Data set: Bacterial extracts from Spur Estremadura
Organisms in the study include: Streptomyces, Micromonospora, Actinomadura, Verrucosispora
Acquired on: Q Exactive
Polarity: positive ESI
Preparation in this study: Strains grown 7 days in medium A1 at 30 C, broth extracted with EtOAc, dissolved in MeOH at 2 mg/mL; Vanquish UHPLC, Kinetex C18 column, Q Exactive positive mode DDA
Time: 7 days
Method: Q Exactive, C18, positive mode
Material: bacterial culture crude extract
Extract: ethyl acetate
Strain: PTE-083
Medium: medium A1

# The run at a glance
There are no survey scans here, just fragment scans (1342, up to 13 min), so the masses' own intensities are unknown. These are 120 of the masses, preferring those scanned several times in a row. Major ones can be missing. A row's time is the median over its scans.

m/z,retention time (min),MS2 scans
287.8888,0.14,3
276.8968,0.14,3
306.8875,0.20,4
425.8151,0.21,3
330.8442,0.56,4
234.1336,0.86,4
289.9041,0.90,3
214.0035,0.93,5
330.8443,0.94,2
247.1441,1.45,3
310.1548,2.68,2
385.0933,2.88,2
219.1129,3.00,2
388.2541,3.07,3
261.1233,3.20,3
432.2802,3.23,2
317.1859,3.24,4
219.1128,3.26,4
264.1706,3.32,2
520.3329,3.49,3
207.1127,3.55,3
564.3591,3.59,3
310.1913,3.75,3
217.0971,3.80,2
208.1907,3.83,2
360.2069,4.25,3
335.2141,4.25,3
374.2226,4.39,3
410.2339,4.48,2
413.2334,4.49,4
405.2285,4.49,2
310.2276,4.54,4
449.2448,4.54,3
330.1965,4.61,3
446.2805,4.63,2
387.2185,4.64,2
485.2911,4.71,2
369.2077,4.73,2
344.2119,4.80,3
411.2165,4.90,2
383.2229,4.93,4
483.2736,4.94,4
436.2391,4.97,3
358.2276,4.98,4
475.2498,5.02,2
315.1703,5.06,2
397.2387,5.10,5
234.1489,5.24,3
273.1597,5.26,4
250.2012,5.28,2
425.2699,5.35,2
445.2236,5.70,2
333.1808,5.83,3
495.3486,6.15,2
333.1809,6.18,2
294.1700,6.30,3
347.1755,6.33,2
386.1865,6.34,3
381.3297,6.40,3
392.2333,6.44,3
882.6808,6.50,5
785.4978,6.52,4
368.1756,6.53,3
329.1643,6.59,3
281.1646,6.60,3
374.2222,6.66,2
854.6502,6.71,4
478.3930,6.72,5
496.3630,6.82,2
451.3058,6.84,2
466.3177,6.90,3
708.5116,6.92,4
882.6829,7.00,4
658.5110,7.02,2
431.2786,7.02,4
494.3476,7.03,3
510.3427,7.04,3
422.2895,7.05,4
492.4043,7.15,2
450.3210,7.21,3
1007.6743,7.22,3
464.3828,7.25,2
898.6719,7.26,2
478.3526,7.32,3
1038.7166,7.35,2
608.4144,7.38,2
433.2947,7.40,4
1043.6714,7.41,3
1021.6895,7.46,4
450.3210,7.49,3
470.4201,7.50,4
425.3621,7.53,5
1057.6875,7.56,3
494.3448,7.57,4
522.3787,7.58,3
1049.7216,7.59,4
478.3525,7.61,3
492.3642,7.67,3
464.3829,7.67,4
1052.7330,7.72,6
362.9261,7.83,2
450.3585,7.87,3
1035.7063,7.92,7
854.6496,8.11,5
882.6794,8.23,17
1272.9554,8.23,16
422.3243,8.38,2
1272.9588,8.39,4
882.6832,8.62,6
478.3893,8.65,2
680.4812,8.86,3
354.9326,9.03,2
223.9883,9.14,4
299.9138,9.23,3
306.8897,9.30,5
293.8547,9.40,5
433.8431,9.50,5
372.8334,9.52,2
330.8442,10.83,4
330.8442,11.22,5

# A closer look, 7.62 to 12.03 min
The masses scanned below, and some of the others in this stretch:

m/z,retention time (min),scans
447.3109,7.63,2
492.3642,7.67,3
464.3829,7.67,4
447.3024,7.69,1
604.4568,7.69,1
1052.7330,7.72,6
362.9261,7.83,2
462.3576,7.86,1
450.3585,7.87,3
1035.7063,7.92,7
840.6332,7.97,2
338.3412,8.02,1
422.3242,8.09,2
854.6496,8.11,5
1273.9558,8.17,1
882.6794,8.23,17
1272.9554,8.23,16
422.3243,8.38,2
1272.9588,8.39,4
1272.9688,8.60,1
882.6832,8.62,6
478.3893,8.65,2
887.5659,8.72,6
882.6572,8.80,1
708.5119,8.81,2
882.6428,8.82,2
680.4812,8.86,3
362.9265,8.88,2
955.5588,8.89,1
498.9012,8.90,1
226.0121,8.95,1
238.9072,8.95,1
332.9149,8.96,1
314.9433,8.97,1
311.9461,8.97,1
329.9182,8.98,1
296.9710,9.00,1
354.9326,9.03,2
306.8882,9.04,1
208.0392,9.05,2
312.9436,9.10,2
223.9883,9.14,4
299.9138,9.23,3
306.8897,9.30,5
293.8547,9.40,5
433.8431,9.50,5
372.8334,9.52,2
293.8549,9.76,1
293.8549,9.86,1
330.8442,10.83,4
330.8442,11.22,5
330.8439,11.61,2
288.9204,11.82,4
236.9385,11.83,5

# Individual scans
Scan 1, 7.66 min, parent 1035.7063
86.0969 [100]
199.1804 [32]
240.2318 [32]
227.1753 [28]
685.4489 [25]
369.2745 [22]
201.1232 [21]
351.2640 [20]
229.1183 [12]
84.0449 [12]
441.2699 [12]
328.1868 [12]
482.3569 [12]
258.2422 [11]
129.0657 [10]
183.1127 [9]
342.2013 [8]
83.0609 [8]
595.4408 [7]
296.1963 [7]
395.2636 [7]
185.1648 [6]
[M+H]+ of C53H94N8O12; a weak lead is Halobacillin, CCCCCCCCCCCCC1CC(=O)NC(CCC(N)=O)C(=O)NC(CC(C)C)C(=O)NC(CC(C)C)C(=O)NC(C(C)C)C(=O)NC(CC(=O)O)C(=O)NC(CC(C)C)C(=O)NC(C(C)CC)C(=O)O1 or something close to it. Confidence 0.52. Likely class: Peptidomimetics.
Peak assignments: 83.0609 = C4H7N2+; 84.0449 = C4H6NO+; 86.0969 = C5H12N+; 129.0657 = C5H9N2O2+; 183.1127 = C9H15N2O2+; 185.1648 = C10H21N2O+; 199.1804 = C11H23N2O+; 201.1232 = C9H17N2O3+; 227.1753 = C12H23N2O2+; 229.1183 = C10H17N2O4+; 240.2318 = C15H30NO+; 258.2422 = C15H32NO2+; 296.1963 = C15H26N3O3+; 351.2640 = C20H35N2O3+; 369.2745 = C20H37N2O4+

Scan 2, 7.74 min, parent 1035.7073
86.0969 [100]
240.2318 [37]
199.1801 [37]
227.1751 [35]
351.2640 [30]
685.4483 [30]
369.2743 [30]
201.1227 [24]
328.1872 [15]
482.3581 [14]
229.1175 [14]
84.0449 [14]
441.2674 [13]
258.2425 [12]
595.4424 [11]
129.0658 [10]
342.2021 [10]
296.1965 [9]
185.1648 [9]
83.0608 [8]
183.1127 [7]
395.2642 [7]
[M+H]+ of C53H94N8O12; a weak lead is Halobacillin, CCCCCCCCCCCCC1CC(=O)NC(CCC(N)=O)C(=O)NC(CC(C)C)C(=O)NC(CC(C)C)C(=O)NC(C(C)C)C(=O)NC(CC(=O)O)C(=O)NC(CC(C)C)C(=O)NC(C(C)CC)C(=O)O1 or something close to it. Confidence 0.52.
Peak assignments: 83.0608 = C4H7N2+; 84.0449 = C4H6NO+; 86.0969 = C5H12N+; 129.0658 = C5H9N2O2+; 183.1127 = C9H15N2O2+; 185.1648 = C10H21N2O+; 199.1801 = C11H23N2O+; 201.1227 = C9H17N2O3+; 227.1751 = C12H23N2O2+; 240.2318 = C15H30NO+; 258.2425 = C15H32NO2+; 296.1965 = C15H26N3O3+; 342.2021 = C16H28N3O5+; 351.2640 = C20H35N2O3+; 482.3581 = C26H48N3O5+

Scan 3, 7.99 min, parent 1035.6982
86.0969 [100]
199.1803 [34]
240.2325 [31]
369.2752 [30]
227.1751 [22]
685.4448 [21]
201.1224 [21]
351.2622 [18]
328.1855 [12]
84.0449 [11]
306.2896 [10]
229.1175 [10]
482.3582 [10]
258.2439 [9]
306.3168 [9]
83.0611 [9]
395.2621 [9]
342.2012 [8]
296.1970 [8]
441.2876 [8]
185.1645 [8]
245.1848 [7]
Best formula C54H94N6O13 as [M+H]+; not identified further.
Peak assignments: 83.0611 = C4H7N2+; 84.0449 = C4H6NO+; 86.0969 = C5H12N+; 185.1645 = C10H21N2O+; 199.1803 = C11H23N2O+; 227.1751 = C12H23N2O2+; 240.2325 = C15H30NO+; 258.2439 = C15H32NO2+; 296.1970 = C15H26N3O3+; 306.2896 = C19H36N3+; 306.3168 = C21H40N+; 395.2621 = C15H35N6O6+; 441.2876 = C25H37N4O3+; 482.3582 = C26H48N3O5+; 685.4448 = C39H61N2O8+

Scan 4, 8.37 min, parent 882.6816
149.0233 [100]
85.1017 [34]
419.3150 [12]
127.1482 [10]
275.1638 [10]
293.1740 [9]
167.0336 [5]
Likely formula C27H44O4 ([2M+NH4]+, ion C54H92NO8+). Another ion of the same compound would help confirm this. Confidence 0.78.
Peak assignments: 85.1017 = C6H13+; 127.1482 = C9H19+; 149.0233 = C8H5O3+; 167.0336 = C8H7O4+; 275.1638 = C17H23O3+; 293.1740 = C17H25O4+; 419.3150 = C26H43O4+

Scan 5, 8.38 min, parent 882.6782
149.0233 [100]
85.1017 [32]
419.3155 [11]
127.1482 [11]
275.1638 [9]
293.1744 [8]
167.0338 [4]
Best ion formula, uncertain: C54H92NO8+. Another ion of the same compound would help confirm this. Confidence 0.72.
Peak assignments: 85.1017 = C6H13+; 127.1482 = C9H19+; 149.0233 = C8H5O3+; 167.0338 = C8H7O4+; 275.1638 = C17H23O3+; 293.1744 = C17H25O4+; 419.3155 = C26H43O4+

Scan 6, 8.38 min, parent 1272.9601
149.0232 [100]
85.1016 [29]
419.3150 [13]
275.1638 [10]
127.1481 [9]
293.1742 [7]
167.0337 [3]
By mass alone: 127.1481 C9H19+, 85.1016 C6H13+.

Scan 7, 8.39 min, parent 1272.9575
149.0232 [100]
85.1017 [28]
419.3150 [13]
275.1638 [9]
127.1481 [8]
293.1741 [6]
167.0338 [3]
By mass alone: 127.1481 C9H19+, 85.1017 C6H13+.

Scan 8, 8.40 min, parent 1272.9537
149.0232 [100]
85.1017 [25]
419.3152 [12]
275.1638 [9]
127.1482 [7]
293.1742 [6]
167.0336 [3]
By mass alone: 127.1482 C9H19+, 85.1017 C6H13+.

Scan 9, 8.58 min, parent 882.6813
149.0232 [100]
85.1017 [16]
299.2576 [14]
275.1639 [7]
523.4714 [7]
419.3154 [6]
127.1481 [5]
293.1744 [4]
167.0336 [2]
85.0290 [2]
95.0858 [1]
Likely formula C27H44O4 ([2M+NH4]+, ion C54H92NO8+). Another ion of the same compound would help confirm this. Confidence 0.83.
Peak assignments: 85.1017 = C6H13+; 127.1481 = C9H19+; 149.0232 = C8H5O3+; 275.1639 = C17H23O3+; 299.2576 = C18H35O3+; 419.3154 = C26H43O4+; 523.4714 = C33H63O4+

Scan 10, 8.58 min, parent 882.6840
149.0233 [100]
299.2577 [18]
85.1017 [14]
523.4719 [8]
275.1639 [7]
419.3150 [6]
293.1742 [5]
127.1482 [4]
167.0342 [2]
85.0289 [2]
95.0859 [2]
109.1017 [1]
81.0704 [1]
Best ion formula, uncertain: C54H92NO8+. Another ion of the same compound would help confirm this. Confidence 0.74.
Peak assignments: 85.1017 = C6H13+; 149.0233 = C8H5O3+; 275.1639 = C17H23O3+; 293.1742 = C17H25O4+; 299.2577 = C18H35O3+; 419.3150 = C26H43O4+; 523.4719 = C33H63O4+

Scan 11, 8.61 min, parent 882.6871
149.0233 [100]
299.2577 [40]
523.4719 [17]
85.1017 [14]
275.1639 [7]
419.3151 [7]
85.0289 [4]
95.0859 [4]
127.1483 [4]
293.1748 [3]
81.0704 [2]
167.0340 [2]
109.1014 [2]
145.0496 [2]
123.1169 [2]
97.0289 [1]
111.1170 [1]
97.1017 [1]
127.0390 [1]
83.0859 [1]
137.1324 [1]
Best ion formula, uncertain: C54H92NO8+. Another ion of the same compound would help confirm this. Confidence 0.62.
Peak assignments: 85.0289 = C4H5O2+; 85.1017 = C6H13+; 149.0233 = C8H5O3+; 275.1639 = C17H23O3+; 299.2577 = C18H35O3+; 419.3151 = C26H43O4+; 523.4719 = C33H63O4+

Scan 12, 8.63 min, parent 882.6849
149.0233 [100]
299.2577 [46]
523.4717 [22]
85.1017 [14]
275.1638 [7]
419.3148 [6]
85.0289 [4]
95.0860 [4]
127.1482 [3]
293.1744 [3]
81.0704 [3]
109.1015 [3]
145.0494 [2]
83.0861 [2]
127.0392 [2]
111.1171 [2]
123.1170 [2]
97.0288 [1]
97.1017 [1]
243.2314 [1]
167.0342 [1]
Best ion formula, uncertain: C54H92NO8+. Another ion of the same compound would help confirm this. Confidence 0.60.
Peak assignments: 85.0289 = C4H5O2+; 85.1017 = C6H13+; 149.0233 = C8H5O3+; 275.1638 = C17H23O3+; 299.2577 = C18H35O3+; 419.3148 = C26H43O4+; 523.4717 = C33H63O4+

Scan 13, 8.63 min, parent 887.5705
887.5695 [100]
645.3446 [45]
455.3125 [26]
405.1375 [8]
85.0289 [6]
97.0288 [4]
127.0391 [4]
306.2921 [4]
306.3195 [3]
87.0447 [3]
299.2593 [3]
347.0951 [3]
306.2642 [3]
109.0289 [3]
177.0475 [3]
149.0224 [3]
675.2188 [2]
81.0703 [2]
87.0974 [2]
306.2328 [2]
By mass alone: 127.0391 C6H7O3+, 109.0289 C6H5O2+, 97.0288 C5H5O2+, 87.0447 C4H7O2+, 85.0289 C4H5O2+, 81.0703 C6H9+.

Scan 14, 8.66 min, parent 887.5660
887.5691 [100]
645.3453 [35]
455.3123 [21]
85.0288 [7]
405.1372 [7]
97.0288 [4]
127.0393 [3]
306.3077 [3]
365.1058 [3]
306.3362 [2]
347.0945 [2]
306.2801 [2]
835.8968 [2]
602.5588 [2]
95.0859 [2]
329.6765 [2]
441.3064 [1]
By mass alone: 127.0393 C6H7O3+, 97.0288 C5H5O2+, 85.0288 C4H5O2+.

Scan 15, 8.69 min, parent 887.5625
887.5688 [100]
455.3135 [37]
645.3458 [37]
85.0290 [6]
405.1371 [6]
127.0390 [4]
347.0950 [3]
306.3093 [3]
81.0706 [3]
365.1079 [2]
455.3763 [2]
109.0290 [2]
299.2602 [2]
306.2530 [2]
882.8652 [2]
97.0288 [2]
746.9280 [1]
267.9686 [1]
By mass alone: 109.0290 C6H5O2+, 85.0290 C4H5O2+, 81.0706 C6H9+.

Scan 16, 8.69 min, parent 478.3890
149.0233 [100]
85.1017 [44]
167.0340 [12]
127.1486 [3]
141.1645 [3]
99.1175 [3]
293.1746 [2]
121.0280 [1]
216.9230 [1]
Likely formula C29H48O4 ([M+NH4]+, ion C29H52NO4+). Confidence 0.75. Likely class: Benzene and substituted derivatives.
Peak assignments: 85.1017 = C6H13+; 149.0233 = C8H5O3+; 167.0340 = C8H7O4+

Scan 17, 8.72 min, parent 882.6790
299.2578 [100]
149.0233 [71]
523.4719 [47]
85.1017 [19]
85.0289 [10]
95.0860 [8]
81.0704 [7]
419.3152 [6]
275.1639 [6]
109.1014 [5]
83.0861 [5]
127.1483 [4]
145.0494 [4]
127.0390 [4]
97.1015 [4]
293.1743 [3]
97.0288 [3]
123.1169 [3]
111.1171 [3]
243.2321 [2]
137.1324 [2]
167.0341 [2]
Best ion formula, uncertain: C54H92NO8+. Another ion of the same compound would help confirm this. Confidence 0.62.
Peak assignments: 81.0704 = C6H9+; 83.0861 = C6H11+; 85.0289 = C4H5O2+; 85.1017 = C6H13+; 95.0860 = C7H11+; 109.1014 = C8H13+; 127.1483 = C9H19+; 145.0494 = C6H9O4+; 149.0233 = C8H5O3+; 275.1639 = C17H23O3+; 299.2578 = C18H35O3+; 419.3152 = C26H43O4+; 523.4719 = C33H63O4+

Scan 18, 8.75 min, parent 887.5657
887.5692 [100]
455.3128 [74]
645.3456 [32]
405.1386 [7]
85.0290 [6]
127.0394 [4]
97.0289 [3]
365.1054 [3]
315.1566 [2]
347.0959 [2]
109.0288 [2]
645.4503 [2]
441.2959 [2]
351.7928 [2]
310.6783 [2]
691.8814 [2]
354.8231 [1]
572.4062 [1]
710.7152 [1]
By mass alone: 127.0394 C6H7O3+, 85.0290 C4H5O2+.

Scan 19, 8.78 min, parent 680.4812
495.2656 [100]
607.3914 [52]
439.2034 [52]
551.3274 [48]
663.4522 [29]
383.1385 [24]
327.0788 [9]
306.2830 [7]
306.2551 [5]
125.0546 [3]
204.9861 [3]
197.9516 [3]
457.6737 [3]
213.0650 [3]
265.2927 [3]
[M+NH4]+ of C42H63O4P: Tris(2,4-di-tert-butylphenyl)phosphate, CC(C)(C)c1ccc(OP(=O)(Oc2ccc(C(C)(C)C)cc2C(C)(C)C)Oc2ccc(C(C)(C)C)cc2C(C)(C)C)c(C(C)(C)C)c1, or an isomer much like it. Confidence 0.91. Likely class: Organic phosphoric acids and derivatives.
Peak assignments: 327.0788 = C18H16O4P+; 439.2034 = C26H32O4P+; 495.2656 = C30H40O4P+; 551.3274 = C34H48O4P+; 607.3914 = C38H56O4P+; 663.4522 = C42H64O4P+
Ranked candidates for C42H63O4P [M+NH4]+: Tris(2,4-di-tert-butylphenyl)phosphate, CC(C)(C)c1ccc(OP(=O)(Oc2ccc(C(C)(C)C)cc2C(C)(C)C)Oc2ccc(C(C)(C)C)cc2C(C)(C)C)c(C(C)(C)C)c1: 0.42; none of these: 0.58

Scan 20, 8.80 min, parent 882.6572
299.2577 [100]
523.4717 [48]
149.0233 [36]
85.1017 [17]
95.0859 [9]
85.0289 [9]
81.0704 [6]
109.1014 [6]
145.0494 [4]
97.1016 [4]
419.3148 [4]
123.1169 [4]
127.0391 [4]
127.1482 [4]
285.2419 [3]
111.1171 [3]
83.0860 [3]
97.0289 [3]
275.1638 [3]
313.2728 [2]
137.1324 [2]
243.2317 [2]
By mass alone: 109.1014 C8H13+, 95.0859 C7H11+, 85.1017 C6H13+, 85.0289 C4H5O2+, 81.0704 C6H9+.

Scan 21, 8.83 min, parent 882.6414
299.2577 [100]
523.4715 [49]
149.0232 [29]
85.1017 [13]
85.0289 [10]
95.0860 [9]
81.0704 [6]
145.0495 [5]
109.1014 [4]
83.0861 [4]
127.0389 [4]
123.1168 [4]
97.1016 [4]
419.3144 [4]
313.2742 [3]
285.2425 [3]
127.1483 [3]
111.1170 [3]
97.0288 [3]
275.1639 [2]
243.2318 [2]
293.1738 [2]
By mass alone: 95.0860 C7H11+, 85.1017 C6H13+, 85.0289 C4H5O2+, 81.0704 C6H9+.

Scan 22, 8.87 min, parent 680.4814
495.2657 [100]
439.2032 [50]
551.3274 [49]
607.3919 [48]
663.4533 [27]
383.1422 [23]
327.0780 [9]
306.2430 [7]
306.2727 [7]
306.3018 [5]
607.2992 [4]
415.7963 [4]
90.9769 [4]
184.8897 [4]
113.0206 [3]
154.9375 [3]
[M+NH4]+ of C42H63O4P: Tris(2,4-di-tert-butylphenyl)phosphate, CC(C)(C)c1ccc(OP(=O)(Oc2ccc(C(C)(C)C)cc2C(C)(C)C)Oc2ccc(C(C)(C)C)cc2C(C)(C)C)c(C(C)(C)C)c1, or an isomer much like it. Confidence 0.91.
Peak assignments: 327.0780 = C18H16O4P+; 383.1422 = C22H24O4P+; 439.2032 = C26H32O4P+; 495.2657 = C30H40O4P+; 551.3274 = C34H48O4P+; 607.3919 = C38H56O4P+; 663.4533 = C42H64O4P+
Ranked candidates for C42H63O4P [M+NH4]+: Tris(2,4-di-tert-butylphenyl)phosphate, CC(C)(C)c1ccc(OP(=O)(Oc2ccc(C(C)(C)C)cc2C(C)(C)C)Oc2ccc(C(C)(C)C)cc2C(C)(C)C)c(C(C)(C)C)c1: 0.41; none of these: 0.59

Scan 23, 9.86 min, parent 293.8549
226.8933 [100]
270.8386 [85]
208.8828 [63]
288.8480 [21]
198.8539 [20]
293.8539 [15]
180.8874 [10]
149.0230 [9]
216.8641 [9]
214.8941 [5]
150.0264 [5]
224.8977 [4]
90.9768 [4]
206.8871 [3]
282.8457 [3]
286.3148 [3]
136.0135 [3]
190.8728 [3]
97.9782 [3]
Likely inorganic or metal-containing ion. Confidence 0.80.

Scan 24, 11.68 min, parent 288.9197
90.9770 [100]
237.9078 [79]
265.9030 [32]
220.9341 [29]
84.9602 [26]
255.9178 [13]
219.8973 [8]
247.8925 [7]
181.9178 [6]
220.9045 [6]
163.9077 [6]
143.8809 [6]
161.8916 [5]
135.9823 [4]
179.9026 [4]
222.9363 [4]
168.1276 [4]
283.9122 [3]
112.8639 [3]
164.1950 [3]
Likely inorganic or metal-containing ion. Confidence 0.80.

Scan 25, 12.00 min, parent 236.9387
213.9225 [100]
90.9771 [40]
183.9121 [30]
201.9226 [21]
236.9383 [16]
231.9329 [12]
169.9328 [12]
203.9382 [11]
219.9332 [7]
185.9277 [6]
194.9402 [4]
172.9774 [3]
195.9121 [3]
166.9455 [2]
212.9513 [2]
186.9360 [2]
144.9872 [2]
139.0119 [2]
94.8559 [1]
Likely inorganic or metal-containing ion. Confidence 0.80.

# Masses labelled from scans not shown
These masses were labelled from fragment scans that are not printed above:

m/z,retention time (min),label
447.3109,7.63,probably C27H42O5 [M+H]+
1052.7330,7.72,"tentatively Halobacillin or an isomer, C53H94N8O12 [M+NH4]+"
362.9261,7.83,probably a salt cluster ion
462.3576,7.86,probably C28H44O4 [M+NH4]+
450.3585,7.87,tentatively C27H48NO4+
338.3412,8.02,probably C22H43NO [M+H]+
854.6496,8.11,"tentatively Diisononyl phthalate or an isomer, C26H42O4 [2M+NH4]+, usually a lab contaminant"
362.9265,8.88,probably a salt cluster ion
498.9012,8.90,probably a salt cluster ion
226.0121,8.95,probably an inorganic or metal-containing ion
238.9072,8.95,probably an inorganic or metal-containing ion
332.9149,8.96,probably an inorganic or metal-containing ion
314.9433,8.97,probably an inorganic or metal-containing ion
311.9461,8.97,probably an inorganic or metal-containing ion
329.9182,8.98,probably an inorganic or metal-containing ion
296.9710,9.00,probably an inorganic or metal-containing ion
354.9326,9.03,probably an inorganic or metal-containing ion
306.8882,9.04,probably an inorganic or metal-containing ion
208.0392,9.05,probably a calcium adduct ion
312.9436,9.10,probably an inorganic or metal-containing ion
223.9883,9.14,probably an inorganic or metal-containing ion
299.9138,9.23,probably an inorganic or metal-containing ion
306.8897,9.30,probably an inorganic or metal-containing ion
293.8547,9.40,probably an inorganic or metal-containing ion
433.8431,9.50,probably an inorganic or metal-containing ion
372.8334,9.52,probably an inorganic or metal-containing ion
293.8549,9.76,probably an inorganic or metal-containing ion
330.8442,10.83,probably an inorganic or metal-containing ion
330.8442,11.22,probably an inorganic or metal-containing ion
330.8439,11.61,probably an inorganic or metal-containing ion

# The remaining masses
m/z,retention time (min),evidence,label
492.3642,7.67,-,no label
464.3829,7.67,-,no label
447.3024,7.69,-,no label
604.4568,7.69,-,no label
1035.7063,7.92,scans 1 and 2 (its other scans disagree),"tentatively Halobacillin or an isomer, C53H94N8O12 [M+H]+"
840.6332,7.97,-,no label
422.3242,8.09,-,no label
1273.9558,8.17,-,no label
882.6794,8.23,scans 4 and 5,probably C27H44O4 [2M+NH4]+
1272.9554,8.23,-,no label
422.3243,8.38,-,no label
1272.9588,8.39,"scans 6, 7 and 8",no label
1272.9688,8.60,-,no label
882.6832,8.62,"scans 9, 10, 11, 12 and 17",probably C27H44O4 [2M+NH4]+
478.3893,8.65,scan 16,probably C29H48O4 [M+NH4]+
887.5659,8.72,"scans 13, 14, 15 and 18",no label
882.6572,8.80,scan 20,no label
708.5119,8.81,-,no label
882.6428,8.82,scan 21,no label
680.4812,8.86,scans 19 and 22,"Tris(2,4-di-tert-butylphenyl)phosphate or an isomer, C42H63O4P [M+NH4]+, usually a lab contaminant"
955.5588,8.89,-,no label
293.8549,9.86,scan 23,probably an inorganic or metal-containing ion
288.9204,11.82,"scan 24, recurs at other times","probably an inorganic or metal-containing ion (perhaps background, or a peak's tail)"
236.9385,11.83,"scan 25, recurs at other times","probably an inorganic or metal-containing ion (perhaps background, or a peak's tail)"